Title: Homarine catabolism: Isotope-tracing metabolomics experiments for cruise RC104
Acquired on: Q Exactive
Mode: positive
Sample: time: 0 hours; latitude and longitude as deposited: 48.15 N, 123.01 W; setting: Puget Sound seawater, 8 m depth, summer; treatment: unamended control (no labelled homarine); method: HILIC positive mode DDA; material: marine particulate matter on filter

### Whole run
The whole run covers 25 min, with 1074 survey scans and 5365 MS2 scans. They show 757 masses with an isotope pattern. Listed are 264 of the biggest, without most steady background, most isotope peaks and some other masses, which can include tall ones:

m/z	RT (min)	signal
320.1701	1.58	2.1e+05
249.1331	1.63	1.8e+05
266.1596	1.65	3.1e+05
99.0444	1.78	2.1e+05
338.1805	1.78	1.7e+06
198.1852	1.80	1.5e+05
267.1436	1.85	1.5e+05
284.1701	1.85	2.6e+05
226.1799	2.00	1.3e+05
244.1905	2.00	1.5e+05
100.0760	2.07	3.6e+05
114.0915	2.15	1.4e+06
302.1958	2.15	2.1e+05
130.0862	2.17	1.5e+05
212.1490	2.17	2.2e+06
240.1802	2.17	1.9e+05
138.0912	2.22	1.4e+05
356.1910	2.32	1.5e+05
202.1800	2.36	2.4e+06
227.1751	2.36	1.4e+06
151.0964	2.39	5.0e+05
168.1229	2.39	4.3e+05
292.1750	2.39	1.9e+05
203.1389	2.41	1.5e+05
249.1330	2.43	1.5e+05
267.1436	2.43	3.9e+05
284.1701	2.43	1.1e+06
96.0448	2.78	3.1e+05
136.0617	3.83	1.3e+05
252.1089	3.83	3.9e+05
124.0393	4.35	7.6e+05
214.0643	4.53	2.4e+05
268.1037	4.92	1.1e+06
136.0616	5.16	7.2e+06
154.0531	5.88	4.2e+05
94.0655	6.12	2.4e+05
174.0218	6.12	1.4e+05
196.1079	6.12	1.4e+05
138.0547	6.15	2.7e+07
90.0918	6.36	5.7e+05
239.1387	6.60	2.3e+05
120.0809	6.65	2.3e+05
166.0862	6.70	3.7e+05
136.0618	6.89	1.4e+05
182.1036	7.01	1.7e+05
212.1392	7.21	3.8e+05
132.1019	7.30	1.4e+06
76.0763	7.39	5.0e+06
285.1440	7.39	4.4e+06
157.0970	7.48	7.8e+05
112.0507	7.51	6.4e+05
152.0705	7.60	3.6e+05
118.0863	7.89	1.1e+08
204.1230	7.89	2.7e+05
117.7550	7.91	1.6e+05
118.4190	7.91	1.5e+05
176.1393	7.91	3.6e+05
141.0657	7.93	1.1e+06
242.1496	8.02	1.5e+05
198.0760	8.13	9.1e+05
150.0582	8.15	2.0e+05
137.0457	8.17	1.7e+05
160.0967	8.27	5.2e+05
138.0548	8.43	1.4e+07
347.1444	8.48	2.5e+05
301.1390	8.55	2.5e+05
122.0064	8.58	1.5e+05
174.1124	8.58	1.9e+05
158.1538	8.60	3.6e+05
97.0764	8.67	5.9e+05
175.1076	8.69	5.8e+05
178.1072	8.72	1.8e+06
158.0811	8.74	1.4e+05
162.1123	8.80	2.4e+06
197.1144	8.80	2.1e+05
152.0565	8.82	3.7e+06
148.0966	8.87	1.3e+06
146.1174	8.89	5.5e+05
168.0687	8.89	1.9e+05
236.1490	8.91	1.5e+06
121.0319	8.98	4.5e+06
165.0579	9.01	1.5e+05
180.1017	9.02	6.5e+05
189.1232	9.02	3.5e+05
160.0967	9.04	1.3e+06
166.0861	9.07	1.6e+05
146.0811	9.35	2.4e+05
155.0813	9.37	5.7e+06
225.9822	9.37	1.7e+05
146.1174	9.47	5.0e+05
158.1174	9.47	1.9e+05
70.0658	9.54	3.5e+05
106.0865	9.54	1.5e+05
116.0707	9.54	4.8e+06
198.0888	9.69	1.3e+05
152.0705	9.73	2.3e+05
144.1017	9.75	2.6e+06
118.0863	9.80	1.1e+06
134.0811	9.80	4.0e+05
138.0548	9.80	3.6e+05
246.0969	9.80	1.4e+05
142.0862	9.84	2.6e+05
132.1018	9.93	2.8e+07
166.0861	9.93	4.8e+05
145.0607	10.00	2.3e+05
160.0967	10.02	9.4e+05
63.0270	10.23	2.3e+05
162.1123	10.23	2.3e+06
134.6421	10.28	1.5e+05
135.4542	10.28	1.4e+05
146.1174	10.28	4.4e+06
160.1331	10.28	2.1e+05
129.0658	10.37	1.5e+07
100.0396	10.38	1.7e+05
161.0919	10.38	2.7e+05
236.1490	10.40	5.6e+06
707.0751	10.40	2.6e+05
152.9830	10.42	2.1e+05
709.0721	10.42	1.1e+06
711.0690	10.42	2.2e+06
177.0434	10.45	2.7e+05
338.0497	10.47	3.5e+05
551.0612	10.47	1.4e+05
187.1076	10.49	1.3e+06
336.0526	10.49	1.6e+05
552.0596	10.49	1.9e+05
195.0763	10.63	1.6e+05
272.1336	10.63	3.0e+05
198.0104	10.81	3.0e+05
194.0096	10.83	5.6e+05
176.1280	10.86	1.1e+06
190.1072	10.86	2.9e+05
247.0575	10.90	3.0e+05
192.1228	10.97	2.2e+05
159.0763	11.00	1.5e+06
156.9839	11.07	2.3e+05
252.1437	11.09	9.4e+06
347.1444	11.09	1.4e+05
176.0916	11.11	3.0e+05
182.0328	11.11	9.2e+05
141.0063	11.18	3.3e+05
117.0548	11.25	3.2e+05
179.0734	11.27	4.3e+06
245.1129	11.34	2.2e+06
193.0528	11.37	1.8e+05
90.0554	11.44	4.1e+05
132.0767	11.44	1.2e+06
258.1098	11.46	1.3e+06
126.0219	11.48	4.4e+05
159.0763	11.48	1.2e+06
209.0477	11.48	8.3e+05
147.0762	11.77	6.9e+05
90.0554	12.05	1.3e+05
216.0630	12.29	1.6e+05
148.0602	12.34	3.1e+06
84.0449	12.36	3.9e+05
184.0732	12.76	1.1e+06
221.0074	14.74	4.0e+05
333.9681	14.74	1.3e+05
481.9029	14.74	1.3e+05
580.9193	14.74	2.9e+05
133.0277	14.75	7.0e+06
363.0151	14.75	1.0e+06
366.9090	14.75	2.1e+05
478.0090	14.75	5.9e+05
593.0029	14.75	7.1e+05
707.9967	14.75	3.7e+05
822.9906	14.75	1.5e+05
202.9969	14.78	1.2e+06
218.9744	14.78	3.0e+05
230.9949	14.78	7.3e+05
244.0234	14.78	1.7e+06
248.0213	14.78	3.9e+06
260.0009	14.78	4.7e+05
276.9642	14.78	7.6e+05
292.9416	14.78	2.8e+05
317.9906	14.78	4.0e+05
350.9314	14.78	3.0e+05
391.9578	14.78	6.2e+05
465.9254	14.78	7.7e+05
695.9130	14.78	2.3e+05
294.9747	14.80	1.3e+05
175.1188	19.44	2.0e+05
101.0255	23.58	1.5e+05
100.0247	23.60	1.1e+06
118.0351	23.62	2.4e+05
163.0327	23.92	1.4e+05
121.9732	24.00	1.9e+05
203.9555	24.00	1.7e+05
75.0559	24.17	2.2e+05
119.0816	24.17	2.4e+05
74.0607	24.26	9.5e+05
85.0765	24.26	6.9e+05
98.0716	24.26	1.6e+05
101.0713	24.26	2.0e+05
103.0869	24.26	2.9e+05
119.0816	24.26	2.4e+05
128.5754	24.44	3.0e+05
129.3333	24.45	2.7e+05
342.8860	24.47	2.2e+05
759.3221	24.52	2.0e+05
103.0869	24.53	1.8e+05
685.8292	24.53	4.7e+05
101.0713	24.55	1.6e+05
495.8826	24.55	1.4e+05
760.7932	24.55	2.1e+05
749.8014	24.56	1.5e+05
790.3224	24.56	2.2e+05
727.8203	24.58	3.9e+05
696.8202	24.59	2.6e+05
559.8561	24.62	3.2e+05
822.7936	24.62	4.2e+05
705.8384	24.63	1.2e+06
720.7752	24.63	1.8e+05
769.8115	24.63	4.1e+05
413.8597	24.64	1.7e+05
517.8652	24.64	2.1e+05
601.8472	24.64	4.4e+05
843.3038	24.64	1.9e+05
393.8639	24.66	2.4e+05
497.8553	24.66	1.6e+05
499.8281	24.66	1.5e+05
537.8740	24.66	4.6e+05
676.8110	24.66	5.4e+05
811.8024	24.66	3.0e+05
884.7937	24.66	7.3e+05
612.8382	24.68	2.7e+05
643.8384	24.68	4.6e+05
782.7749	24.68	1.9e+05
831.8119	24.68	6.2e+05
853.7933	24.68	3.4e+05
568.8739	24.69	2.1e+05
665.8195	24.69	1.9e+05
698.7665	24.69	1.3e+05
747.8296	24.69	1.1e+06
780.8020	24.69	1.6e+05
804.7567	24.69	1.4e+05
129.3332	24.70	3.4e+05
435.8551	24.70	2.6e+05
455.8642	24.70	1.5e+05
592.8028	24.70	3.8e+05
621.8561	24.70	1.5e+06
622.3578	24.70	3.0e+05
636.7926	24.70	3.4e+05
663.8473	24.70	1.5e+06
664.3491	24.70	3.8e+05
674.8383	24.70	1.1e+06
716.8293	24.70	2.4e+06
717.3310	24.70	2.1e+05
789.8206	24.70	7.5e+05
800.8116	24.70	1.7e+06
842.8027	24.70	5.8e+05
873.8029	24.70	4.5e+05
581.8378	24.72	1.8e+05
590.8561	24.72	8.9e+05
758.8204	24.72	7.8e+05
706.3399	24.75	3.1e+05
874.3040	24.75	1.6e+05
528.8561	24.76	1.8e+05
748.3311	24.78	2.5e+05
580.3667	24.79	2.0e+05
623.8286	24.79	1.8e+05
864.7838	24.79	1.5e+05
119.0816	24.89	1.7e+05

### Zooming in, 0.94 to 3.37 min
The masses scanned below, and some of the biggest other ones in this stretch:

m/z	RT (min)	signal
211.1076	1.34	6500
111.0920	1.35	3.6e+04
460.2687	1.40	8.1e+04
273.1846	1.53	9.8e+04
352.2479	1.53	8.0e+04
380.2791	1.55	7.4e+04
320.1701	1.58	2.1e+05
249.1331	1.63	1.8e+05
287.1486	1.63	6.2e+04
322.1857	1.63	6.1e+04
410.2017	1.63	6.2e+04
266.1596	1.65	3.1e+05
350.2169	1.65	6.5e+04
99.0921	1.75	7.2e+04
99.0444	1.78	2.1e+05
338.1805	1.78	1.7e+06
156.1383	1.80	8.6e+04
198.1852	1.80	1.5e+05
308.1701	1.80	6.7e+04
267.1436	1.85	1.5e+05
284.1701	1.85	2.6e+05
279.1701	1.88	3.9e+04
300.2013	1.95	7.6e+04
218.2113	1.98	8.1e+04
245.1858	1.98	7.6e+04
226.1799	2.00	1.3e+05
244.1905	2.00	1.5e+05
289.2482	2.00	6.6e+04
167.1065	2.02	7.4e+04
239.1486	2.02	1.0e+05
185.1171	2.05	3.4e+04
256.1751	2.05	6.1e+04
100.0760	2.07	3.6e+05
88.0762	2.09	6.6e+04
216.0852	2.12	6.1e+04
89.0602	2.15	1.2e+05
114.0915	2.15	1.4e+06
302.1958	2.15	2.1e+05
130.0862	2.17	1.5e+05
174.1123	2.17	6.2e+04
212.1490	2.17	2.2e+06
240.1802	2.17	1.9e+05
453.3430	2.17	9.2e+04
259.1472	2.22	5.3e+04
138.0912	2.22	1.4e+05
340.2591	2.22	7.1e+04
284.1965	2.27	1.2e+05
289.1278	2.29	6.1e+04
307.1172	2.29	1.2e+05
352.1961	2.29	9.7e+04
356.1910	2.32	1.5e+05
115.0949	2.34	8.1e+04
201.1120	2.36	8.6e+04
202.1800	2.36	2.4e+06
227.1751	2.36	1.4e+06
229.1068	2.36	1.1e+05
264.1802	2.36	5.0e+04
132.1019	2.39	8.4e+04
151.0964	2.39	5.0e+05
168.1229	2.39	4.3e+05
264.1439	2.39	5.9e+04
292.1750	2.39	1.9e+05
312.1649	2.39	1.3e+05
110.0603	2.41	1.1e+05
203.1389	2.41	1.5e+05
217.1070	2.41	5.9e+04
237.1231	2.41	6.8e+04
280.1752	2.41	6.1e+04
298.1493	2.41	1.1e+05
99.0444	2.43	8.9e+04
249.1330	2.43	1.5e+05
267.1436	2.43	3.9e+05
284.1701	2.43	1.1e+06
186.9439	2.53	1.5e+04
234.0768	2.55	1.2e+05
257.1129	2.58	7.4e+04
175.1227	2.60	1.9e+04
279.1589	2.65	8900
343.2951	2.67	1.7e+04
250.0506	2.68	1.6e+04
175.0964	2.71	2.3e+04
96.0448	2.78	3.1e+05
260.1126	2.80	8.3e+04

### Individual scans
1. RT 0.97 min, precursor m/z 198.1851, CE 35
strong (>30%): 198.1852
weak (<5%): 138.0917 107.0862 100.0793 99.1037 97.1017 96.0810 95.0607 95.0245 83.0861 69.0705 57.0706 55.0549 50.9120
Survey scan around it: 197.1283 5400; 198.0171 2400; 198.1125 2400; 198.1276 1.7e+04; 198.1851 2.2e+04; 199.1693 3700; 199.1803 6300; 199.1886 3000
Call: Ion formula C12H24NO+; adduct and structure open. Confidence 0.98.
Peak assignments: m/z 55.0549 C4H7+; m/z 57.0706 C4H9+; m/z 69.0705 C5H9+; m/z 83.0861 C6H11+; m/z 96.0810 C6H10N+; m/z 97.1017 C7H13+; m/z 107.0862 C8H11+; m/z 198.1852 C12H24NO+ precursor

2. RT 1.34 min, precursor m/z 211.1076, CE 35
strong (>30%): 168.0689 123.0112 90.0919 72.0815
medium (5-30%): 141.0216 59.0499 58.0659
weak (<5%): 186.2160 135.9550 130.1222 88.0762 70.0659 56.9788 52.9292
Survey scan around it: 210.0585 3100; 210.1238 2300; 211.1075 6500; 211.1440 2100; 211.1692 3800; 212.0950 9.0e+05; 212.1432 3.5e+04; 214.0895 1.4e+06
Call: Low-mass fragments fit 90.0919 C4H12NO+, 72.0815 C4H10N+. No formula scored well. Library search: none. The spectrum may be mixed.

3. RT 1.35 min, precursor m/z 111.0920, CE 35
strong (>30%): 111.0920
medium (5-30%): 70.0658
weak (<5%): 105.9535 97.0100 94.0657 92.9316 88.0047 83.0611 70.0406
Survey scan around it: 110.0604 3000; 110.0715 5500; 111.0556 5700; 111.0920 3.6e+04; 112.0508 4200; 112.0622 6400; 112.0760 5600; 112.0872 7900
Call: Ion formula C6H11N2+; adduct and structure open. A better scan would help confirm this. Confidence 0.98.
Peak assignments: m/z 70.0658 C4H8N+ (loss of C2H3N); m/z 83.0611 C4H7N2+ (loss of C2H4); m/z 94.0657 C6H8N+ (loss of NH3); m/z 111.0920 C6H11N2+ precursor

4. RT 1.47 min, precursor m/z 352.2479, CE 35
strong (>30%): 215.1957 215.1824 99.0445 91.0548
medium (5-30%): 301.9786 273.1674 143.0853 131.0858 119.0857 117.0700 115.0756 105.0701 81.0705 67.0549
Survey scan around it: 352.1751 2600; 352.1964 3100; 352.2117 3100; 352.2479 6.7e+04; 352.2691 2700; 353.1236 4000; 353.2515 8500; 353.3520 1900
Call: Likely formula C20H30O4 ([M+NH4]+, ion C20H34NO4+). Confidence 0.84.
Peak assignments: m/z 67.0549 C5H7+; m/z 81.0705 C6H9+; m/z 91.0548 C7H7+; m/z 99.0445 C5H7O2+; m/z 105.0701 C8H9+; m/z 115.0756 C6H11O2+; m/z 117.0700 C9H9+; m/z 119.0857 C9H11+; m/z 131.0858 C10H11+; m/z 143.0853 C11H11+

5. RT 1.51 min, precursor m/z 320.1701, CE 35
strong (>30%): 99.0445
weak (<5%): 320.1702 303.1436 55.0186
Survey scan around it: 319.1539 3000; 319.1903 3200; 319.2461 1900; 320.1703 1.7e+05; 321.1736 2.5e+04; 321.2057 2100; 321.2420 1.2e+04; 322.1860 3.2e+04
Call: [M+NH4]+ of C14H22O7, probably Tetraethylene glycol diacrylate, C=CC(=O)OCCOCCOCCOCCOC(=O)C=C. Confidence 0.74.
Peak assignments: m/z 55.0186 C3H3O+; m/z 99.0445 C5H7O2+ (*CCOC(=O)C=C); m/z 320.1702 C14H26NO7+ precursor
Structure candidates for C14H22O7 [M+NH4]+, most likely first: Tetraethylene glycol diacrylate, C=CC(=O)OCCOCCOCCOCCOC(=O)C=C: 74%; something else: 26%

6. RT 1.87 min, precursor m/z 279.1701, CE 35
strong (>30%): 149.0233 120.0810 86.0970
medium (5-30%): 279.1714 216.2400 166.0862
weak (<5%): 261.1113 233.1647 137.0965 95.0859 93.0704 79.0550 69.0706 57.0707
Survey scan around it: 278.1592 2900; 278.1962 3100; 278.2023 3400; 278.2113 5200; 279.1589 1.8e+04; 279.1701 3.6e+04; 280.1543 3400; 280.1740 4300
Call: Tentatively H-Leu-Phe-OH, CC(C)CC(N)C(=O)NC(Cc1ccccc1)C(=O)O or a related isomer (C15H22N2O3, [M+H]+). Confidence 0.51.
Peak assignments: m/z 57.0707 C4H9+; m/z 86.0970 C5H12N+; m/z 93.0704 C7H9+; m/z 120.0810 C8H10N+; m/z 149.0233 C8H5O3+; m/z 166.0862 C9H12NO2+; m/z 279.1714 C15H23N2O3+ precursor

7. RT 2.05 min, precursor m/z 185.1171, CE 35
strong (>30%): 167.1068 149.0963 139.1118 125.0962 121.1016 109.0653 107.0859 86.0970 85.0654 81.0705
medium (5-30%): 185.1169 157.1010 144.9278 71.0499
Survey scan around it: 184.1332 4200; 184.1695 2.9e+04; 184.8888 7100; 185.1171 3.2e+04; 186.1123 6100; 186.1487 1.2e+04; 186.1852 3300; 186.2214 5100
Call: Losses from the precursor: H2O to 167.1068, 2 H2O to 149.0963, C2H4O2 to 125.0962, CH2O2 + H2O to 121.1016. Low-mass fragments fit 139.1118 C9H15O+, 125.0962 C8H13O+, 121.1016 C9H13+, 109.0653 C7H9O+, 107.0859 C8H11+, 85.0654 C5H9O+, 81.0705 C6H9+. No formula scored well. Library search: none.

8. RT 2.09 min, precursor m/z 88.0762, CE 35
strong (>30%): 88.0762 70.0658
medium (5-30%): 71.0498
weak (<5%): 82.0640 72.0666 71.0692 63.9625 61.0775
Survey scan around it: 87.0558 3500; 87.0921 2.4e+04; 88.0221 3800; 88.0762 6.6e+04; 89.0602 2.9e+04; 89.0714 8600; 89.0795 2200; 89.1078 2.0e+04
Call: Likely formula C4H9NO ([M+H]+, ion C4H10NO+). Confidence 0.84.
Peak assignments: m/z 70.0658 C4H8N+ (loss of H2O); m/z 71.0498 C4H7O+ (loss of NH3); m/z 88.0762 C4H10NO+ precursor
Structure candidates for C4H9NO [M+H]+, most likely first: 3-aminobut-3-en-2-ol, C=C(N)C(C)O: 6%; 1-aminobut-3-en-1-ol, C=CCC(N)O: 4%; 2-methylazetidin-2-ol, CC1(O)CCN1: 4%; something else: 86%

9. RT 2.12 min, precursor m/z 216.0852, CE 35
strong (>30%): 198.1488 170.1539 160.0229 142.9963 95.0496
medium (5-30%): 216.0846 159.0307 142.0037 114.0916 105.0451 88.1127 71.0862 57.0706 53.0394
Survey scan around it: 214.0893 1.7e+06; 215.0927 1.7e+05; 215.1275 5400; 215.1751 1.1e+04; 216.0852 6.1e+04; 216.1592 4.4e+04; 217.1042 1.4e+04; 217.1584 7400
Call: Losses from the precursor: C4H8 to 160.0229. Low-mass fragments fit 114.0916 C6H12NO+, 105.0451 C6H5N2+, 95.0496 C6H7O+, 88.1127 C5H14N+. No formula scored well. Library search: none. The spectrum may be mixed.

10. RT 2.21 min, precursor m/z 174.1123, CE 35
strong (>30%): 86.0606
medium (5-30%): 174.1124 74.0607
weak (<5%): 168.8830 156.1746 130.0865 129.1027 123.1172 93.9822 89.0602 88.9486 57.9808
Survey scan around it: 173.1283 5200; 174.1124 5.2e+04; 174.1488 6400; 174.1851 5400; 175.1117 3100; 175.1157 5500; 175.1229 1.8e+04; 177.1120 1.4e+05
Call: Likely formula C8H15NO3 ([M+H]+, ion C8H16NO3+). Confidence 0.86.
Peak assignments: m/z 74.0607 C3H8NO+; m/z 86.0606 C4H8NO+ (loss of C4H8O2); m/z 174.1124 C8H16NO3+ precursor
Structure candidates for C8H15NO3 [M+H]+, most likely first: N-acetyl-l-leucine, CC(=O)NC(CC(C)C)C(=O)O: 14%; something else: 86%

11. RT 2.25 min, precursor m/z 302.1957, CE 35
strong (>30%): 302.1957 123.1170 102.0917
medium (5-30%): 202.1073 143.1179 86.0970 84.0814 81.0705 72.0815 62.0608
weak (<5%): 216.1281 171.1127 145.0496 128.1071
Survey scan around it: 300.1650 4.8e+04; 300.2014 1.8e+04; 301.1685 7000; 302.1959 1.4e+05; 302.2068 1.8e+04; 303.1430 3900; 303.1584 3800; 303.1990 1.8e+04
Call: [M+H]+ of C15H27NO5; best candidate, uncertain: CC1(C)CC(OC(=O)CCC(=O)O)CC(C)(C)N1CCO. Confidence 0.54.
Peak assignments: m/z 62.0608 C2H8NO+; m/z 72.0815 C4H10N+; m/z 81.0705 C6H9+; m/z 84.0814 C5H10N+; m/z 86.0970 C5H12N+; m/z 102.0917 C5H12NO+; m/z 123.1170 C9H15+; m/z 128.1071 C7H14NO+; m/z 202.1073 C9H16NO4+; m/z 302.1957 C15H28NO5+ precursor
Structure candidates for C15H27NO5 [M+H]+, most likely first: CC1(C)CC(OC(=O)CCC(=O)O)CC(C)(C)N1CCO: 54%; CC1(C)CC(O)CC(C)(C)N1CCOC(=O)CCC(=O)O: 7%; CCON1C(C)(C)CC(OC(=O)CCC(=O)O)CC1(C)C: 3%; something else: 36%

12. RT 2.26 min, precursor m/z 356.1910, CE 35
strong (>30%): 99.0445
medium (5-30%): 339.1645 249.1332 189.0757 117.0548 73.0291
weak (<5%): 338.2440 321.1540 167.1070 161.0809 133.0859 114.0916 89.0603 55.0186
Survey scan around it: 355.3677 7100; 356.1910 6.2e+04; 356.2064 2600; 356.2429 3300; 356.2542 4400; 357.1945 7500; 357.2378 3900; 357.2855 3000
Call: Likely formula C14H26O9 ([M+NH4]+, ion C14H30NO9+). Confidence 0.97. Class: Carboxylic acids and derivatives.
Peak assignments: m/z 73.0291 C3H5O2+; m/z 89.0603 C4H9O2+; m/z 99.0445 C5H7O2+; m/z 117.0548 C5H9O3+; m/z 189.0757 C8H13O5+; m/z 249.1332 C11H21O6+

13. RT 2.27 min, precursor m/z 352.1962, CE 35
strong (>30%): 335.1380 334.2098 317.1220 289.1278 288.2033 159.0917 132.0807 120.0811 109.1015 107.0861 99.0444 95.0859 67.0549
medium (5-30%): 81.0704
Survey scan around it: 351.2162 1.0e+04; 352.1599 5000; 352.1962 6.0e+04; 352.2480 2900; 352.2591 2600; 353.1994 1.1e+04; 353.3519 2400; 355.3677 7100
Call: Low-mass fragments fit 159.0917 C10H11N2+, 132.0807 C9H10N+, 120.0811 C8H10N+, 109.1015 C8H13+, 107.0861 C8H11+, 99.0444 C5H7O2+, 95.0859 C7H11+, 81.0704 C6H9+, 67.0549 C5H7+. Often a marker: 159.0917 (tryptophan immonium), 120.0811 (phenylalanine immonium); isomers are possible. No formula scored well. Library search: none.

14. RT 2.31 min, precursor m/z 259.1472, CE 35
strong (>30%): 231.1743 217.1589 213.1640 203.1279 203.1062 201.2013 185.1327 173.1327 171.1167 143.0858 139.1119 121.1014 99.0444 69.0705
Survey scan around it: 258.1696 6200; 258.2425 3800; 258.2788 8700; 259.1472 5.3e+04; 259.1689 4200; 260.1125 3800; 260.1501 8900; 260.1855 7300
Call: Low-mass fragments fit 143.0858 C11H11+, 139.1119 C9H15O+, 121.1014 C9H13+, 99.0444 C5H7O2+, 69.0705 C5H9+. No formula scored well. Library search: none.

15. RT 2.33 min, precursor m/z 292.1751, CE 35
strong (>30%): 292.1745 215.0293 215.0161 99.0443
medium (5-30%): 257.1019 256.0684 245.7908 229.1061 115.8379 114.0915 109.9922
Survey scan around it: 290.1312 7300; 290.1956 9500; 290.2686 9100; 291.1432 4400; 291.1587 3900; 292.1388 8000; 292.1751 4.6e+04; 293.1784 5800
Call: Low-mass fragments fit 114.0915 C6H12NO+, 99.0443 C5H7O2+. No formula scored well. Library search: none.

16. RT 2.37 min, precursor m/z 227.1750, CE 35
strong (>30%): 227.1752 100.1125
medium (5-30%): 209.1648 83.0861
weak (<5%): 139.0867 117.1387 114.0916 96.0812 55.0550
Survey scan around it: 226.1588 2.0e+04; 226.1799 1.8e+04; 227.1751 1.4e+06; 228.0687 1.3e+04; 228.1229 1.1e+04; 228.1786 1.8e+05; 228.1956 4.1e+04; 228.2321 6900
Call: Ion formula C12H23N2O2+; adduct and structure open. Confidence 1.00.
Peak assignments: m/z 55.0550 C4H7+; m/z 83.0861 C6H11+; m/z 100.1125 C6H14N+; m/z 209.1648 C12H21N2O+ (loss of H2O); m/z 227.1752 C12H23N2O2+ precursor

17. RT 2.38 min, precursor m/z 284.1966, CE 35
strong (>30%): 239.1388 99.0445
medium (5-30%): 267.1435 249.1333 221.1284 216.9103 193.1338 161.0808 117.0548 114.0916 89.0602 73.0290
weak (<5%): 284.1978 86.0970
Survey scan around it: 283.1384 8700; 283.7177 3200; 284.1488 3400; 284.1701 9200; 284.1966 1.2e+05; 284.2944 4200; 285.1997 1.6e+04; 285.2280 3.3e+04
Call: Best ion formula, uncertain: C14H26N3O3+. A better scan would help confirm this. Confidence 0.84.
Peak assignments: m/z 73.0290 C3H5O2+; m/z 99.0445 C5H7O2+; m/z 114.0916 C6H12NO+; m/z 117.0548 C5H9O3+; m/z 193.1338 C11H17N2O+ (loss of C3H9NO2); m/z 221.1284 C12H17N2O2+; m/z 239.1388 C12H19N2O3+ (loss of C2H7N); m/z 284.1978 C14H26N3O3+ precursor

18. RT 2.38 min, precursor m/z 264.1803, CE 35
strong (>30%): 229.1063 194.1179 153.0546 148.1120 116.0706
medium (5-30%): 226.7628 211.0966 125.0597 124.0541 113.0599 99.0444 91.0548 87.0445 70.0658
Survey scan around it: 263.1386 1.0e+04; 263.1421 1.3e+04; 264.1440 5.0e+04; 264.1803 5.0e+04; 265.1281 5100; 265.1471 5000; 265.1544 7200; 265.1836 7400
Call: Low-mass fragments fit 116.0706 C5H10NO2+, 91.0548 C7H7+, 87.0445 C4H7O2+, 70.0658 C4H8N+. Often a marker: 91.0548 (benzyl or tropylium), 70.0658 (proline immonium); isomers are possible. No formula scored well. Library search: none. The spectrum may be mixed.

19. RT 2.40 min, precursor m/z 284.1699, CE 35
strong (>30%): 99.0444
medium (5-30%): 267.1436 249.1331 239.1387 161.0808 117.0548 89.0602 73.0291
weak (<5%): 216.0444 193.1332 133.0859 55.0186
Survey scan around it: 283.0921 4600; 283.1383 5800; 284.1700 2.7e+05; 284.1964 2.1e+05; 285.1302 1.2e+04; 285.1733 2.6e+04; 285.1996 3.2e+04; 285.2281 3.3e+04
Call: Likely formula C11H22O7 ([M+NH4]+, ion C11H26NO7+). Confidence 1.00.
Peak assignments: m/z 73.0291 C3H5O2+; m/z 89.0602 C4H9O2+; m/z 99.0444 C5H7O2+; m/z 117.0548 C5H9O3+; m/z 249.1331 C11H21O6+ (loss of H2O + NH3); m/z 267.1436 C11H23O7+ (loss of NH3)
Structure candidates for C11H22O7 [M+NH4]+, most likely first: O=C(O)CCOCCOCCOCCOCCO (in silico): 10%; O=C(CCOCCOCCOCCO)OCCO (in silico): 5%; something else: 85%

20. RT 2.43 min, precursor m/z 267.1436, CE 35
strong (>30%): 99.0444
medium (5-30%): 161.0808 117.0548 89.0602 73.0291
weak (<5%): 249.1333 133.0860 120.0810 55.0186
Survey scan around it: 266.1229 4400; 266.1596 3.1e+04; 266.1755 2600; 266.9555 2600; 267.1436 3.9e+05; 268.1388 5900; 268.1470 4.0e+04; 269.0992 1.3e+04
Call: Comes out with scan 19, and together they fit one molecule, C11H22O7, as [M+NH4]+ there and [M+H]+ here. The ion is then C11H23O7+.
Peak assignments: m/z 73.0291 C3H5O2+; m/z 89.0602 C4H9O2+; m/z 99.0444 C5H7O2+; m/z 117.0548 C5H9O3+; m/z 161.0808 C7H13O4+

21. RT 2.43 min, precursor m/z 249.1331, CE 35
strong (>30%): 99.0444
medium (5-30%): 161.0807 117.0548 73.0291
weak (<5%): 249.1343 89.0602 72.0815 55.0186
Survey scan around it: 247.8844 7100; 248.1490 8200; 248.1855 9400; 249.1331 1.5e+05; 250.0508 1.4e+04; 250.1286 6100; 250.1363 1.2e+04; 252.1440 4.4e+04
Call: Appears at about the same time as scan 19, and the two masses fit one molecule, C11H22O7, as [M+NH4]+ there and [M+H-H2O]+ here. The ion is then C11H21O6+.
Peak assignments: m/z 55.0186 C3H3O+; m/z 73.0291 C3H5O2+; m/z 89.0602 C4H9O2+; m/z 99.0444 C5H7O2+; m/z 117.0548 C5H9O3+; m/z 161.0807 C7H13O4+ (loss of C4H8O2); m/z 249.1343 C11H21O6+ precursor

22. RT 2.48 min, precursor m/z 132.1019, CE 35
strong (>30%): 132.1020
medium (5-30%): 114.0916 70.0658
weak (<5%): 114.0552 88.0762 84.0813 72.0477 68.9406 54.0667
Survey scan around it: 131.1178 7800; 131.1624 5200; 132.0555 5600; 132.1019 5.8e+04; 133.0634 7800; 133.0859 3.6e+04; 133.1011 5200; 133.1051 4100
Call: Likely formula C6H13NO2 ([M+H]+, ion C6H14NO2+). Confidence 0.84.
Peak assignments: m/z 70.0658 C4H8N+ (loss of C2H6O2); m/z 84.0813 C5H10N+ (loss of CH4O2); m/z 88.0762 C4H10NO+ (loss of C2H4O); m/z 114.0916 C6H12NO+ (loss of H2O); m/z 132.1020 C6H14NO2+ precursor

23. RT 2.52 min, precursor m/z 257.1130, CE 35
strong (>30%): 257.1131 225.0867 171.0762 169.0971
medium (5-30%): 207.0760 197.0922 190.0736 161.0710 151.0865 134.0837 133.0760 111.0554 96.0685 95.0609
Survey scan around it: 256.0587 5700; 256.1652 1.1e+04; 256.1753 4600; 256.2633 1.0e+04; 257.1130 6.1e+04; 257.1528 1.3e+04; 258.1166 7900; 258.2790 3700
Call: Ion formula C11H17N2O5+; adduct and structure open. Confidence 0.93.
Peak assignments: m/z 95.0609 C5H7N2+; m/z 111.0554 C5H7N2O+; m/z 133.0760 C8H9N2+; m/z 151.0865 C8H11N2O+; m/z 161.0710 C9H9N2O+; m/z 169.0971 C8H13N2O2+ (loss of C3H4O3); m/z 171.0762 C7H11N2O3+ (loss of C4H6O2); m/z 190.0736 C10H10N2O2+•; m/z 197.0922 C9H13N2O3+ (loss of C2H4O2); m/z 207.0760 C10H11N2O3+; m/z 225.0867 C10H13N2O4+ (loss of CH4O); m/z 257.1131 C11H17N2O5+ precursor

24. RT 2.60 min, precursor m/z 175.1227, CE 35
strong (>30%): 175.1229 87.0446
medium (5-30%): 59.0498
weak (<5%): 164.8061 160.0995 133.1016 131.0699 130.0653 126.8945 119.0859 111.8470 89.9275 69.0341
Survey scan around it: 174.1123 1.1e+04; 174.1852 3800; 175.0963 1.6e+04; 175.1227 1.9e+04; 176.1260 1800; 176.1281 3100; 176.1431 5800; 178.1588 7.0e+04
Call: Best ion formula, uncertain: C11H15N2+. A better scan would help confirm this.

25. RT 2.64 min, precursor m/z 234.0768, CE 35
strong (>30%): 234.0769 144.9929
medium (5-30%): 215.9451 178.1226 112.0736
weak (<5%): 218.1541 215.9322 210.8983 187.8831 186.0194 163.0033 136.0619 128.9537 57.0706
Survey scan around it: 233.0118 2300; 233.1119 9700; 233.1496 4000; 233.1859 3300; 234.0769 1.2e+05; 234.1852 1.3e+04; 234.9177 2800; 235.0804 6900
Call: [M+Na]+ of C7H17NO4S; best candidate, uncertain: C[N+](C)(CCO)CCCS(=O)(=O)[O-]. Confidence 0.54.
Peak assignments: m/z 112.0736 C4H11NNaO+; m/z 144.9929 C3H6NaO3S+ (loss of C4H11NO); m/z 163.0033 C3H8NaO4S+ (loss of C4H9N); m/z 234.0769 C7H17NNaO4S+ precursor
Structure candidates for C7H17NO4S [M+Na]+, most likely first: C[N+](C)(CCO)CCCS(=O)(=O)[O-]: 54%; something else: 46%

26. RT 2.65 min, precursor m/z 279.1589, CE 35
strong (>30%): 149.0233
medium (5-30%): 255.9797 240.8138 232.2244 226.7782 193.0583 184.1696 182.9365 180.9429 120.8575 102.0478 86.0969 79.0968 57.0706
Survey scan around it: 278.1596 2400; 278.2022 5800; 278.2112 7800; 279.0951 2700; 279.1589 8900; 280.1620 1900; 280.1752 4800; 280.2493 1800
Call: Ion formula C16H23O4+; adduct and structure open. Confidence 0.95.
Peak assignments: m/z 57.0706 C4H9+; m/z 149.0233 C8H5O3+

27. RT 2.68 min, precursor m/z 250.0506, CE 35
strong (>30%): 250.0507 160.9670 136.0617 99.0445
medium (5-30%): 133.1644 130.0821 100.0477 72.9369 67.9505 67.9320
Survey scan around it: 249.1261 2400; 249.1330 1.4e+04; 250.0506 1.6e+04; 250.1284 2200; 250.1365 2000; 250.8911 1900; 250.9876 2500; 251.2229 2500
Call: Best ion formula, uncertain: C7H17KNO4S+. Another ion of the same compound would help confirm this. Confidence 0.84.
Peak assignments: m/z 99.0445 C5H7O2+; m/z 136.0617 C4H10NO4+; m/z 160.9670 C3H6KO3S+ (loss of C4H11NO); m/z 250.0507 C7H17KNO4S+ precursor

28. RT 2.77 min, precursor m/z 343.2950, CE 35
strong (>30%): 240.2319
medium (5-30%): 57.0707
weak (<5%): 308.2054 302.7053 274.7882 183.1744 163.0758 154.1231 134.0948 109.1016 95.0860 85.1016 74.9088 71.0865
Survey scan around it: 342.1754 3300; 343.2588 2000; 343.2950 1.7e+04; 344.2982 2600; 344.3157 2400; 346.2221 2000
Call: Ion formula C19H39N2O3+; adduct and structure open. Confidence 1.00.
Peak assignments: m/z 57.0707 C4H9+; m/z 240.2319 C15H30NO+

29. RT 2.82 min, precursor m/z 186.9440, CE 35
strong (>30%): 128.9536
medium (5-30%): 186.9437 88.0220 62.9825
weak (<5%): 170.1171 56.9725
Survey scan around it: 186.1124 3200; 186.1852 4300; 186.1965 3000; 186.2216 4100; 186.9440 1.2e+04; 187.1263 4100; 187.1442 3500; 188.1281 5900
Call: Reads as inorganic or metal-containing ion. Confidence 0.80.

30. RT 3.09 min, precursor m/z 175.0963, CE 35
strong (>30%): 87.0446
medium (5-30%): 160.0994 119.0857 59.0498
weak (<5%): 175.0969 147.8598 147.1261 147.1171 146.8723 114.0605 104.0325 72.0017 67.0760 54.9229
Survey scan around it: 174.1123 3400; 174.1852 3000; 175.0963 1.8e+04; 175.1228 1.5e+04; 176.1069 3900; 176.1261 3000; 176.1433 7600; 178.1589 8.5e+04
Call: Best ion formula, uncertain: C8H15O4+. The call may need more than this one scan. Confidence 0.84. The spectrum may be mixed.
Peak assignments: m/z 59.0498 C3H7O+; m/z 87.0446 C4H7O2+ (loss of C4H8O2); m/z 175.0969 C8H15O4+ precursor

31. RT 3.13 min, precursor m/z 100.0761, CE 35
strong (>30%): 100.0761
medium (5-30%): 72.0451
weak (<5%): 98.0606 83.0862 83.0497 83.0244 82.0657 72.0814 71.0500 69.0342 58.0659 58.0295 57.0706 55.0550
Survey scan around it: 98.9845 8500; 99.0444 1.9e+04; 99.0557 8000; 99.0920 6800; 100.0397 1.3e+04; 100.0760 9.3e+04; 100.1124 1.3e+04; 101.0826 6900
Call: Likely formula C5H9NO ([M+H]+, ion C5H10NO+). Confidence 0.88.
Peak assignments: m/z 55.0550 C4H7+ (loss of CH3NO); m/z 57.0706 C4H9+ (loss of HNCO); m/z 58.0295 C2H4NO+ (loss of C3H6); m/z 58.0659 C3H8N+ (loss of C2H2O); m/z 69.0342 C4H5O+ (loss of CH5N); m/z 71.0500 C4H7O+ (loss of CH3N); m/z 72.0451 C3H6NO+ (loss of C2H4); m/z 72.0814 C4H10N+ (loss of CO); m/z 82.0657 C5H8N+ (loss of H2O); m/z 83.0497 C5H7O+ (loss of NH3); m/z 100.0761 C5H10NO+ precursor
Structure candidates for C5H9NO [M+H]+, most likely first: Butyl isocyanate, CCCCN=C=O: 17%; 4-ethylazetidin-2-one, CCC1CC(=O)N1: 7%; something else: 76%

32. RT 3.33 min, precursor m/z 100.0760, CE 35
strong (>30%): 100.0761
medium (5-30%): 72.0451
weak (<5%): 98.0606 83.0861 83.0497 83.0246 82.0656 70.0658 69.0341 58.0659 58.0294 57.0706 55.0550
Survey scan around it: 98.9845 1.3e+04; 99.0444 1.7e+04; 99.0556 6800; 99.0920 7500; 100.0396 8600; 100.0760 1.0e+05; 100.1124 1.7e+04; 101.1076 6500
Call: Likely formula C5H9NO ([M+H]+, ion C5H10NO+). Confidence 0.88.
Peak assignments: m/z 55.0550 C4H7+ (loss of CH3NO); m/z 57.0706 C4H9+ (loss of HNCO); m/z 58.0294 C2H4NO+ (loss of C3H6); m/z 58.0659 C3H8N+ (loss of C2H2O); m/z 69.0341 C4H5O+ (loss of CH5N); m/z 70.0658 C4H8N+ (loss of CH2O); m/z 72.0451 C3H6NO+ (loss of C2H4); m/z 82.0656 C5H8N+ (loss of H2O); m/z 83.0497 C5H7O+ (loss of NH3); m/z 100.0761 C5H10NO+ precursor
Structure candidates for C5H9NO [M+H]+, most likely first: Butyl isocyanate, CCCCN=C=O: 17%; 4-ethylazetidin-2-one, CCC1CC(=O)N1: 7%; something else: 76%

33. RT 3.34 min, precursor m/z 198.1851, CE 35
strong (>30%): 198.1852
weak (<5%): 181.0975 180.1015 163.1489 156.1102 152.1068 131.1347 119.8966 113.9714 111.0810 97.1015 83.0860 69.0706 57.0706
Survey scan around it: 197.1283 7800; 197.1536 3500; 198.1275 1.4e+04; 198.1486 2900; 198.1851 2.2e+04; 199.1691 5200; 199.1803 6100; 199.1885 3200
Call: Ion formula C12H24NO+; adduct and structure open. Confidence 0.93.
Peak assignments: m/z 57.0706 C4H9+; m/z 69.0706 C5H9+; m/z 83.0860 C6H11+; m/z 97.1015 C7H13+; m/z 111.0810 C7H11O+ (loss of C5H13N); m/z 163.1489 C12H19+ (loss of H2O + NH3); m/z 198.1852 C12H24NO+ precursor
Structure candidates for C12H23NO [M+H]+, most likely first: Azacyclotridecan-2-one, O=C1CCCCCCCCCCCN1: 13%; 4-(2,2,3-trimethylcyclopentyl)butanamide, CC1CCC(CCCC(N)=O)C1(C)C: 4%; something else: 83%

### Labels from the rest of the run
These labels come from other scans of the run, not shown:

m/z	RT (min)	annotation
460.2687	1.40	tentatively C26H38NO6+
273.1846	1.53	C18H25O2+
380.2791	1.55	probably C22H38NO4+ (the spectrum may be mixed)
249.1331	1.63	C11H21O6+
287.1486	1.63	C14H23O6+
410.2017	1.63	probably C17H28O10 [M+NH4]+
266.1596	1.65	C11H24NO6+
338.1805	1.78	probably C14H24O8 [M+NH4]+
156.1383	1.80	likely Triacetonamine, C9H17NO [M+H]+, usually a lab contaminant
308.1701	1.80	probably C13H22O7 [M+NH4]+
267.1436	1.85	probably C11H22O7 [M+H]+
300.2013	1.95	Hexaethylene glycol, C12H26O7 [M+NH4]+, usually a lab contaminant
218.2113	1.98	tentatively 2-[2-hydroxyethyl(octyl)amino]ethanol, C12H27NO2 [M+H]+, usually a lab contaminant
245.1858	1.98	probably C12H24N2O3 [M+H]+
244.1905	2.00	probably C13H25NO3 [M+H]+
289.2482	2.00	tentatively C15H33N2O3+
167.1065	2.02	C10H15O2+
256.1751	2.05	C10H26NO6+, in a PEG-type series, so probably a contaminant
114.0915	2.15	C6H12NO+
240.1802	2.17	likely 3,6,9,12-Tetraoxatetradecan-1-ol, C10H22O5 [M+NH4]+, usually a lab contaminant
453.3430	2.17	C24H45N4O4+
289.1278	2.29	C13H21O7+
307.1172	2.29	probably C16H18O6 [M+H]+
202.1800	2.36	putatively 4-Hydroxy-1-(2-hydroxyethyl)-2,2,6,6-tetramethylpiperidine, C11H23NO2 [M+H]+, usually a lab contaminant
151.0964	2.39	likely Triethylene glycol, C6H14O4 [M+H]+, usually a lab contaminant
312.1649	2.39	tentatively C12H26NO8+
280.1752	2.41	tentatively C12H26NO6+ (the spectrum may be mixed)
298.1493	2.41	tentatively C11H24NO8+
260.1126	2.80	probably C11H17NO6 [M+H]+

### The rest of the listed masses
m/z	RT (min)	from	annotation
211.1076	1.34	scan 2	not assigned
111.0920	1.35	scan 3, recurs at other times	probably C6H11N2+ (perhaps background, or a peak's tail)
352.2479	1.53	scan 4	probably C20H30O4 [M+NH4]+
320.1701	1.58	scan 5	likely Tetraethylene glycol diacrylate, C14H22O7 [M+NH4]+, usually a lab contaminant
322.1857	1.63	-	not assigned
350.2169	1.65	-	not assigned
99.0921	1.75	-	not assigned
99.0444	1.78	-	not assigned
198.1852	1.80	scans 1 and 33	C12H24NO+
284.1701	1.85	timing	probably [M+NH4]+ of the molecule that gives 267.1436 (C11H22O7)
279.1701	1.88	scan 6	tentatively H-Leu-Phe-OH or an isomer, C15H22N2O3 [M+H]+
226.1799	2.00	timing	probably [M+H-H2O]+ of the molecule that gives 244.1905 (C13H25NO3)
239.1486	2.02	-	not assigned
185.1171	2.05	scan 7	not assigned
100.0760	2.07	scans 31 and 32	probably C5H9NO [M+H]+
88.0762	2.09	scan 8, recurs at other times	probably C4H9NO [M+H]+ (perhaps background, or a peak's tail)
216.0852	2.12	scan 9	not assigned
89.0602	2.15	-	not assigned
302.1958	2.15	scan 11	tentatively CC1(C)CC(OC(=O)CCC(=O)O)CC(C)(C)N1CCO, C15H27NO5 [M+H]+, usually a lab contaminant
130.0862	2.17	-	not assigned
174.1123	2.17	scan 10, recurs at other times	probably C8H15NO3 [M+H]+ (perhaps background, or a peak's tail)
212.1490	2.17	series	likely a PEG-type polymer or detergent, in a series with steps of C2H4O
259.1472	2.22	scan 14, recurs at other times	not assigned (perhaps background, or a peak's tail)
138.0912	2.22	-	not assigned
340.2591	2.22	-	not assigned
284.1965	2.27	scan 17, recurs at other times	tentatively C14H26N3O3+ (perhaps background, or a peak's tail)
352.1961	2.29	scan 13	not assigned
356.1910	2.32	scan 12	probably C14H26O9 [M+NH4]+
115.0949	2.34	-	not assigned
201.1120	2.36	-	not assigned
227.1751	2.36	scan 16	C12H23N2O2+
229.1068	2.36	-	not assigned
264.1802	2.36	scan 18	not assigned
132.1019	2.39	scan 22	probably C6H13NO2 [M+H]+
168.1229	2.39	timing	probably [M+NH4]+ of the molecule that gives 151.0964 (likely Triethylene glycol), usually a lab contaminant
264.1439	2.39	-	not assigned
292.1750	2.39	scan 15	not assigned
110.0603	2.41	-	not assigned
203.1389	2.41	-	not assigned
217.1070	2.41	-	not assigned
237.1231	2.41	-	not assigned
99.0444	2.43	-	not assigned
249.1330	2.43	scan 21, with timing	probably [M+H-H2O]+ of the molecule that gives 284.1701 (C11H22O7)
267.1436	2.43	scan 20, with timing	probably [M+H]+ of the molecule that gives 284.1701 (C11H22O7)
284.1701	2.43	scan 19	probably C11H22O7 [M+NH4]+
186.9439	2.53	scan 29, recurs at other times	probably an inorganic or metal-containing ion (perhaps background, or a peak's tail)
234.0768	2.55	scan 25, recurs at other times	tentatively C[N+](C)(CCO)CCCS(=O)(=O)[O-], C7H17NO4S [M+Na]+, usually a lab contaminant (perhaps background, or a peak's tail)
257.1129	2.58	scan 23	C11H17N2O5+
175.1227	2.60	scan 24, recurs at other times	tentatively C11H15N2+ (perhaps background, or a peak's tail)
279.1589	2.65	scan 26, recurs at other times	C16H23O4+ (perhaps background, or a peak's tail)
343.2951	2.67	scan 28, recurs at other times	C19H39N2O3+ (perhaps background, or a peak's tail)
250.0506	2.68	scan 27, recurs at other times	tentatively C7H17KNO4S+ (perhaps background, or a peak's tail)
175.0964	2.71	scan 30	tentatively C8H15O4+ (the spectrum may be mixed)
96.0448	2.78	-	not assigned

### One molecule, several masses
- At 1.85 min, 2 masses probably come from one molecule, C11H22O7: 267.1436 [M+H]+ and 284.1701 [M+NH4]+.
- At 2.00 min, 2 masses probably come from one molecule, C13H25NO3: 244.1905 [M+H]+ and 226.1799 [M+H-H2O]+.
- At 2.39 min, 2 masses probably come from one molecule, likely Triethylene glycol (C6H14O4), usually a lab contaminant: 151.0964 [M+H]+ and 168.1229 [M+NH4]+.
- At 2.43 min, 3 masses probably come from one molecule, C11H22O7: 284.1701 [M+NH4]+, 267.1436 [M+H]+ and 249.1330 [M+H-H2O]+.